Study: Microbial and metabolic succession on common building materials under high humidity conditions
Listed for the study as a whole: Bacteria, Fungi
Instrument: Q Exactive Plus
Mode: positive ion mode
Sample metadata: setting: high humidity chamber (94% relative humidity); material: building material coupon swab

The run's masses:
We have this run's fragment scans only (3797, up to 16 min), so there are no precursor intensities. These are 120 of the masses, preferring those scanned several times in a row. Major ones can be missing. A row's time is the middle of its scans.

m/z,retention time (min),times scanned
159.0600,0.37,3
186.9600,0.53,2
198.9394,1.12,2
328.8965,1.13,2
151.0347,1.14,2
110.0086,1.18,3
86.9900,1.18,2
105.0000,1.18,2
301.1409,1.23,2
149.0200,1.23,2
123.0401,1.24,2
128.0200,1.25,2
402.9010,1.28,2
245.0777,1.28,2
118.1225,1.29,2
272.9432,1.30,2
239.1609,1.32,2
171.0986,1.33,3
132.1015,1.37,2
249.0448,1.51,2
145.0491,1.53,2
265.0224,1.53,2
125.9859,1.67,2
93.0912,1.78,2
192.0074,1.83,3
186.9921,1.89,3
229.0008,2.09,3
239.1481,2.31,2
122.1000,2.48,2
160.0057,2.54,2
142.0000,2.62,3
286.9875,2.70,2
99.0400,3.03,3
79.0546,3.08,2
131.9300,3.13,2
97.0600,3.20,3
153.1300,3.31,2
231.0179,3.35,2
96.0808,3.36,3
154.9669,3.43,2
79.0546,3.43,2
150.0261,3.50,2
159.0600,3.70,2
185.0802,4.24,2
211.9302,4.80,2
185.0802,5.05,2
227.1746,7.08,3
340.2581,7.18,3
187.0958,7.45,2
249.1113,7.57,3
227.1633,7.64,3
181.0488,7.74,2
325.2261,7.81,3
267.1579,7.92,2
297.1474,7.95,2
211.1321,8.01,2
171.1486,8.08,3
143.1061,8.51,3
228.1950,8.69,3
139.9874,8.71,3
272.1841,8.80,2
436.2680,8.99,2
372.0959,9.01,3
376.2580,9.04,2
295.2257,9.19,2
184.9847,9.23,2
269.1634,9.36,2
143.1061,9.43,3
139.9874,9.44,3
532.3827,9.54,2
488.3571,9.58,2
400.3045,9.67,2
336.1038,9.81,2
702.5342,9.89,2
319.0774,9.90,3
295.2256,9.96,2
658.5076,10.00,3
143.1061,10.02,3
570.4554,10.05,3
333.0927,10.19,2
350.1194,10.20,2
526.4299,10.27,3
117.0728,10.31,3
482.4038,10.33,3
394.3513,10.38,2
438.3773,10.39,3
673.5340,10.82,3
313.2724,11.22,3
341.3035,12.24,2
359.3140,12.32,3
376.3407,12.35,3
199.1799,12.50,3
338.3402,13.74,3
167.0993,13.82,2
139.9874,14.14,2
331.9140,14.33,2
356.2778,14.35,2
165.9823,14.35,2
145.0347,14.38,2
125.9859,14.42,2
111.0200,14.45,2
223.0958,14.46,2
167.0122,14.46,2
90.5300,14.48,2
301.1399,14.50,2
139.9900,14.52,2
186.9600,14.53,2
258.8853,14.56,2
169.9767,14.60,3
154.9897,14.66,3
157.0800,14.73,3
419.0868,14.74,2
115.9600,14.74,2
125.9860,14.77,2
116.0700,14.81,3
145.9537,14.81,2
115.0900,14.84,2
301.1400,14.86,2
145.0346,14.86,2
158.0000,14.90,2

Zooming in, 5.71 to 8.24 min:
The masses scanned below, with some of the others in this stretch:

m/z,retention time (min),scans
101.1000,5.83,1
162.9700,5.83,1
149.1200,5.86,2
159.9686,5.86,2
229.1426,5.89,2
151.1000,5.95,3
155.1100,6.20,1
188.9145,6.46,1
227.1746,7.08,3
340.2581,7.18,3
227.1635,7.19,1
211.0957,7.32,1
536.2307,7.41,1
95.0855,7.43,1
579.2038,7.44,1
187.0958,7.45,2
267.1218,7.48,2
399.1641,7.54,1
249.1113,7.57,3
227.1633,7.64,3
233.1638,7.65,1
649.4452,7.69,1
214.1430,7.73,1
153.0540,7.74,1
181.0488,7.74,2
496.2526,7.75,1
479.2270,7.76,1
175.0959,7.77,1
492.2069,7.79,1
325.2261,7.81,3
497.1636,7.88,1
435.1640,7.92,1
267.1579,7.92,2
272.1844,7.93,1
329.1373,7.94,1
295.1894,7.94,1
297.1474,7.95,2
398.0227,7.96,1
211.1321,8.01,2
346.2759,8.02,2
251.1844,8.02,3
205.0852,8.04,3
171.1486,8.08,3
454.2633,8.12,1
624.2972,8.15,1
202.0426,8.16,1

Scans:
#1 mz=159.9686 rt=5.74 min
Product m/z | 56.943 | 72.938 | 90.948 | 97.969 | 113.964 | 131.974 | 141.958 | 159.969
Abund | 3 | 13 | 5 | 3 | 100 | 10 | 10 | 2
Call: Likely inorganic or metal-containing ion. Estimated probability 0.80.

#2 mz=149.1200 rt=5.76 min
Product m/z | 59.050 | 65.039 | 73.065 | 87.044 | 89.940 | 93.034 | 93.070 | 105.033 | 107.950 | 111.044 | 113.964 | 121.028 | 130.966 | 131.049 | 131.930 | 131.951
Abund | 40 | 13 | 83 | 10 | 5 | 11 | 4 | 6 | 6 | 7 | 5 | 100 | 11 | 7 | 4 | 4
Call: Formula: undetermined. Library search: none.

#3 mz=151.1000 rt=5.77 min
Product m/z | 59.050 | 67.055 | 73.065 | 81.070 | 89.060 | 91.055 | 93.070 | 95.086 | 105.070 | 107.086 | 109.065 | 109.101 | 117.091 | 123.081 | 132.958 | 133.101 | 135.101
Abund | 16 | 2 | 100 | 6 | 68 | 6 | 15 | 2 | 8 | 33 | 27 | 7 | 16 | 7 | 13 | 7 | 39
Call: Small ions: 123.081 C8H11O+, 109.101 C8H13+, 109.065 C7H9O+, 107.086 C8H11+, 105.070 C8H9+, 93.070 C7H9+, 91.055 C7H7+, 81.070 C6H9+. Formula: undetermined. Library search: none.

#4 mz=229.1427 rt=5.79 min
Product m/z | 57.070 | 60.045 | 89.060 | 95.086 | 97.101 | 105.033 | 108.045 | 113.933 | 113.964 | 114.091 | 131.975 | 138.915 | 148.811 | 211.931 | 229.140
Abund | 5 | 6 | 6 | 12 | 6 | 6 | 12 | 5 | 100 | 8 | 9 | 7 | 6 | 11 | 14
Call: The ion is C12H21O4+. This ion alone may not settle the call. Some main peaks are unassigned, so the spectrum may be mixed.

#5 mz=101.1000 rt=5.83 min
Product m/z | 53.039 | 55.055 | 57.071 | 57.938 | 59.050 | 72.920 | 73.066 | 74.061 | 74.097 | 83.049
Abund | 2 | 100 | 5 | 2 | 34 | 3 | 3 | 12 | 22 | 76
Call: Formula: undetermined. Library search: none.

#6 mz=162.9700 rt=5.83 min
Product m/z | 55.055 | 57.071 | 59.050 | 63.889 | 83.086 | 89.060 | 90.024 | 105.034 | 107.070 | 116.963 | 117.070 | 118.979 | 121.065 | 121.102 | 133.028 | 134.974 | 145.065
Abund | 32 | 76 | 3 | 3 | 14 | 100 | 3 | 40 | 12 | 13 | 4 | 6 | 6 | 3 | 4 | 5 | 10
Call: Formula: undetermined. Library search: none.

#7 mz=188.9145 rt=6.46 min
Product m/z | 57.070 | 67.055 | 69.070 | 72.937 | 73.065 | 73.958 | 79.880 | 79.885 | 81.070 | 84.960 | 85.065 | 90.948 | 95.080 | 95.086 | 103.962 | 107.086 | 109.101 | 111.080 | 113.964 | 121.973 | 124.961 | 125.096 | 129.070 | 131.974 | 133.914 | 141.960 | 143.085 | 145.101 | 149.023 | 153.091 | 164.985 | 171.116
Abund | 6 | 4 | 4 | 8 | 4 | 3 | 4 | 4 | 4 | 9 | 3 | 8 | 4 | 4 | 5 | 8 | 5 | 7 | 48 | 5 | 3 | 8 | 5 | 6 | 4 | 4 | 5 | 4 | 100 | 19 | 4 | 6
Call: Formula: undetermined. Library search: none.

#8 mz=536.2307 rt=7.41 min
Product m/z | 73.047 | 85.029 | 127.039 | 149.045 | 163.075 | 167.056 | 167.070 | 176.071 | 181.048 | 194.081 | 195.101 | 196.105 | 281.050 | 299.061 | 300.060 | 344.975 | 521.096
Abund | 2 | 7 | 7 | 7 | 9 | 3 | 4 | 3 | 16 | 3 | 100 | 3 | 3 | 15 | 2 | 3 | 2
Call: Likely formula C23H34O13 ([M+NH4]+, ion C23H38NO13+). Estimated probability 0.99.
Peak assignments: 85.029 C4H5O2+; 127.039 C6H7O3+; 149.045 C5H9O5+; 163.075 C10H11O2+; 181.048 C9H9O4+; 195.101 C11H15O3+; 299.061 C9H15O11+

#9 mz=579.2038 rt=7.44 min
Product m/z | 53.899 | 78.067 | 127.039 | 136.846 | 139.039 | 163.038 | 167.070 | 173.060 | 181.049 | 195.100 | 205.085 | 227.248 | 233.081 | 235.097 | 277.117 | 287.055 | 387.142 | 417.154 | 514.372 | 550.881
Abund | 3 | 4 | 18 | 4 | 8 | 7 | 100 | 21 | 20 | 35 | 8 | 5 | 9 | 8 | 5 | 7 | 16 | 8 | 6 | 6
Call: The ion is C28H35O13+. Estimated probability 1.00.
Possible structures for C28H36O14 [M+H-H2O]+ (probability): COc1cc(C2OCC3(OC4OC(CO)C(O)C(O)C4O)C(c4cc(OC)c(O)c(OC)c4)OCC23)cc(OC)c1O (0.15); something else (0.85)
Peak assignments: 127.039 C6H7O3+; 139.039 C7H7O3+; 163.038 C9H7O3+; 167.070 C9H11O3+; 173.060 C11H9O2+; 181.049 C9H9O4+; 195.100 C11H15O3+; 205.085 C12H13O3+; 233.081 C13H13O4+; 235.097 C13H15O4+; 287.055 C15H11O6+; 387.142 C21H23O7+; 417.154 C22H25O8+

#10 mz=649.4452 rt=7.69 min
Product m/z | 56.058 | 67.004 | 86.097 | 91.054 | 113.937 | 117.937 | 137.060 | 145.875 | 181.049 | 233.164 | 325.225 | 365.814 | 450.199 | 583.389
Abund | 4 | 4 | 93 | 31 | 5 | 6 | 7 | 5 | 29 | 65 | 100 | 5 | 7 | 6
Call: The ion at 325.225 would be the monomer if this is a proton-bound dimer. Small ions: 91.054 C7H7+, 86.097 C5H12N+. Possible markers: 91.054 (benzyl or tropylium), 86.097 (leucine or isoleucine immonium). Formula: undetermined. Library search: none.

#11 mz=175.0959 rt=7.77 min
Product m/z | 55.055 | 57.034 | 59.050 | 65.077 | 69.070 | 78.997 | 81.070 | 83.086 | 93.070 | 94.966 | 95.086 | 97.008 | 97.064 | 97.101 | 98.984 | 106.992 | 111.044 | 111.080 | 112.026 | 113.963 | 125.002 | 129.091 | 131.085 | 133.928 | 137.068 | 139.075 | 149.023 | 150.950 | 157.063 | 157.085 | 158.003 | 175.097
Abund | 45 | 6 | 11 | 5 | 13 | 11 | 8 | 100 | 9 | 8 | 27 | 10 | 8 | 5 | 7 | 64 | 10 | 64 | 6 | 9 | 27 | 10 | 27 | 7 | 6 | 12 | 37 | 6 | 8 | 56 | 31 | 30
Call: Likely formula C8H14O4 ([M+H]+, ion C8H15O4+). Estimated probability 0.91.
Peak assignments: 55.055 C4H7+; 57.034 C3H5O+; 59.050 C3H7O+; 69.070 C5H9+; 81.070 C6H9+ (C2H6O4 lost); 83.086 C6H11+ (C2H4O4 lost); 93.070 C7H9+; 95.086 C7H11+ (CH4O4 lost); 97.064 C6H9O+ (C2H6O3 lost); 97.101 C7H13+ (CH2O4 lost); 111.044 C6H7O2+; 111.080 C7H11O+ (CH2O2 + H2O lost); 129.091 C7H13O2+ (CH2O2 lost); 139.075 C8H11O2+ (2 H2O lost); 157.085 C8H13O3+ (H2O lost); 175.097 precursor

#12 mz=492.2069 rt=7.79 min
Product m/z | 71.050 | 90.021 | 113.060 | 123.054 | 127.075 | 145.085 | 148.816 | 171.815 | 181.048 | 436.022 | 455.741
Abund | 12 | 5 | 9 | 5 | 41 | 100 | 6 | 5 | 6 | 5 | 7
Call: Likely formula C21H30O12 ([M+NH4]+, ion C21H34NO12+). Estimated probability 0.94.
Peak assignments: 71.050 C4H7O+; 113.060 C6H9O2+; 127.075 C7H11O2+; 145.085 C7H13O3+; 181.048 C9H9O4+

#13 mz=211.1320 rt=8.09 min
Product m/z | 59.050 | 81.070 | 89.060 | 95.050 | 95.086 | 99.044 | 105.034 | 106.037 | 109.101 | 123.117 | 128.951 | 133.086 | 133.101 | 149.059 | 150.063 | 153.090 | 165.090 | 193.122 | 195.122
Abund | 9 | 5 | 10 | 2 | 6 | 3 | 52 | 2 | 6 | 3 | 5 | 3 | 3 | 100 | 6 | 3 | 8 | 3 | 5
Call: Likely formula C12H18O3 ([M+H]+, ion C12H19O3+). Estimated probability 0.87.
Peak assignments: 59.050 C3H7O+; 81.070 C6H9+; 95.086 C7H11+; 105.034 C7H5O+; 109.101 C8H13+; 149.059 C9H9O2+; 165.090 C10H13O2+ (C2H6O lost)

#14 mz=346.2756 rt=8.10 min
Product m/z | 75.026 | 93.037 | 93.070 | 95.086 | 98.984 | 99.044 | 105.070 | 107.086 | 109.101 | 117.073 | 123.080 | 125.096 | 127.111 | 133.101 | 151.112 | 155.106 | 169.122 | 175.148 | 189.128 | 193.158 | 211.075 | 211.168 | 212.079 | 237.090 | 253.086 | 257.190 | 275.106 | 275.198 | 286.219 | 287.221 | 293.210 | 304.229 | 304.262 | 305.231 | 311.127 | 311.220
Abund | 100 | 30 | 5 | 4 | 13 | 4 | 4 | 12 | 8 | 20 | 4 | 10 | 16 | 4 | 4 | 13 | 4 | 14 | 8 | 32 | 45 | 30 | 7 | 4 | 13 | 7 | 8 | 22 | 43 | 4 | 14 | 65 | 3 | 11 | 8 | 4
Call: Losses from the precursor: C3H6 to 304.229. Small ions: 125.096 C8H13O+, 109.101 C8H13+, 107.086 C8H11+. Formula: undetermined. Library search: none.

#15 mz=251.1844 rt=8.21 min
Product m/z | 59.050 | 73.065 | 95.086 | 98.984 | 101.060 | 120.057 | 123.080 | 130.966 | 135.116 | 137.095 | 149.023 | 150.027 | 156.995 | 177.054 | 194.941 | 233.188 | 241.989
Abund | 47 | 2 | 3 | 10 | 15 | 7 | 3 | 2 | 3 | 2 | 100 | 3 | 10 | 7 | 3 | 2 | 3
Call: Ion formula probably C12H27O5+. The call may need more than this one scan. Some main peaks are unassigned, so the spectrum may be mixed.

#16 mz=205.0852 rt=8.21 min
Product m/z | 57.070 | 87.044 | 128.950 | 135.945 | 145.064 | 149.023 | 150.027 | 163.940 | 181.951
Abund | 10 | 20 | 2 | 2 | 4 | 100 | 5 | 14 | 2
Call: Tentatively Monobutyl phthalate, CCCCOC(=O)c1ccccc1C(=O)O (C12H14O4, [M+H-H2O]+). Estimated probability 0.65.
Possible structures for C12H14O4 [M+H-H2O]+ (probability): Monobutyl phthalate, CCCCOC(=O)c1ccccc1C(=O)O (0.65); something else (0.35)
Peak assignments: 57.070 C4H9+; 87.044 C4H7O2+; 149.023 C8H5O3+ (C4H8 lost)

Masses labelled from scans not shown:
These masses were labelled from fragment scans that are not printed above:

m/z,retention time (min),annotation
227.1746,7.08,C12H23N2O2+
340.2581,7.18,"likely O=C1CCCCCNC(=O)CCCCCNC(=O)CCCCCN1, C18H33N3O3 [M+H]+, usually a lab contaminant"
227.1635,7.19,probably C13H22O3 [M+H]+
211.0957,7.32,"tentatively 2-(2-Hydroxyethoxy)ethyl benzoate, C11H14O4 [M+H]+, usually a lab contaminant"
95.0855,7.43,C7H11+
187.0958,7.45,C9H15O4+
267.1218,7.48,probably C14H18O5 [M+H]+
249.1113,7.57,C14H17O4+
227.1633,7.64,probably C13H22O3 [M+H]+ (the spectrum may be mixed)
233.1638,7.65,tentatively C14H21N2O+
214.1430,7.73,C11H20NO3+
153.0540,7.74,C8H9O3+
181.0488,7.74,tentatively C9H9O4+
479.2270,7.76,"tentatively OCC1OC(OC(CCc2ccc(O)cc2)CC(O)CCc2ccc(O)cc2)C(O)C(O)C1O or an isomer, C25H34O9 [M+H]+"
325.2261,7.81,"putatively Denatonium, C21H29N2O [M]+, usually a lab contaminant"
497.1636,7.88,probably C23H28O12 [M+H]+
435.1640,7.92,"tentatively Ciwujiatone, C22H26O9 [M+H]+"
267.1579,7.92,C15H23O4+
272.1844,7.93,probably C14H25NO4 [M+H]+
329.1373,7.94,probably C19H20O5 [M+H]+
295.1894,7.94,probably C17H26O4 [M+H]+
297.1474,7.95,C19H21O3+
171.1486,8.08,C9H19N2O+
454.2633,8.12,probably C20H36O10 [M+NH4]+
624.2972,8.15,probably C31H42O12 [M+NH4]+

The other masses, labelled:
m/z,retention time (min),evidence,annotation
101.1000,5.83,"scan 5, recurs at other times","no label (perhaps background, or a peak's tail)"
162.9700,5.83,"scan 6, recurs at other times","no label (perhaps background, or a peak's tail)"
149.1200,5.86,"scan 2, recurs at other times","no label (perhaps background, or a peak's tail)"
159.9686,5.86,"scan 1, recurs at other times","probably an inorganic or metal-containing ion (perhaps background, or a peak's tail)"
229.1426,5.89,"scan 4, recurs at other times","probably C12H21O4+ (the spectrum may be mixed) (perhaps background, or a peak's tail)"
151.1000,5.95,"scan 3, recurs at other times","no label (perhaps background, or a peak's tail)"
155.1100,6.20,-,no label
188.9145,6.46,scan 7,no label
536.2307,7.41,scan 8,probably C23H34O13 [M+NH4]+
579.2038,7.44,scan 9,C28H35O13+
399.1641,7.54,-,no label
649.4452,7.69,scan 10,no label
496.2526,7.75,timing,probably [M+NH4]+ of the molecule that gives 479.2270 (C25H34O9)
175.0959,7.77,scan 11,probably C8H14O4 [M+H]+
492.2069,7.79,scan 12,probably C21H30O12 [M+NH4]+
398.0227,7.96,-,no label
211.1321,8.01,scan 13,probably C12H18O3 [M+H]+
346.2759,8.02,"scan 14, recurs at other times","no label (perhaps background, or a peak's tail)"
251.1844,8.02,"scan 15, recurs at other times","tentatively C12H27O5+ (the spectrum may be mixed) (perhaps background, or a peak's tail)"
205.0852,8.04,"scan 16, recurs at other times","tentatively Monobutyl phthalate, C12H14O4 [M+H-H2O]+, usually a lab contaminant (perhaps background, or a peak's tail)"
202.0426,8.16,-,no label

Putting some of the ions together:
- At 7.76 min, 2 masses probably come from one molecule, tentatively OCC1OC(OC(CCc2ccc(O)cc2)CC(O)CCc2ccc(O)cc2)C(O)C(O)C1O or an isomer (C25H34O9): 479.2270 [M+H]+ and 496.2526 [M+NH4]+.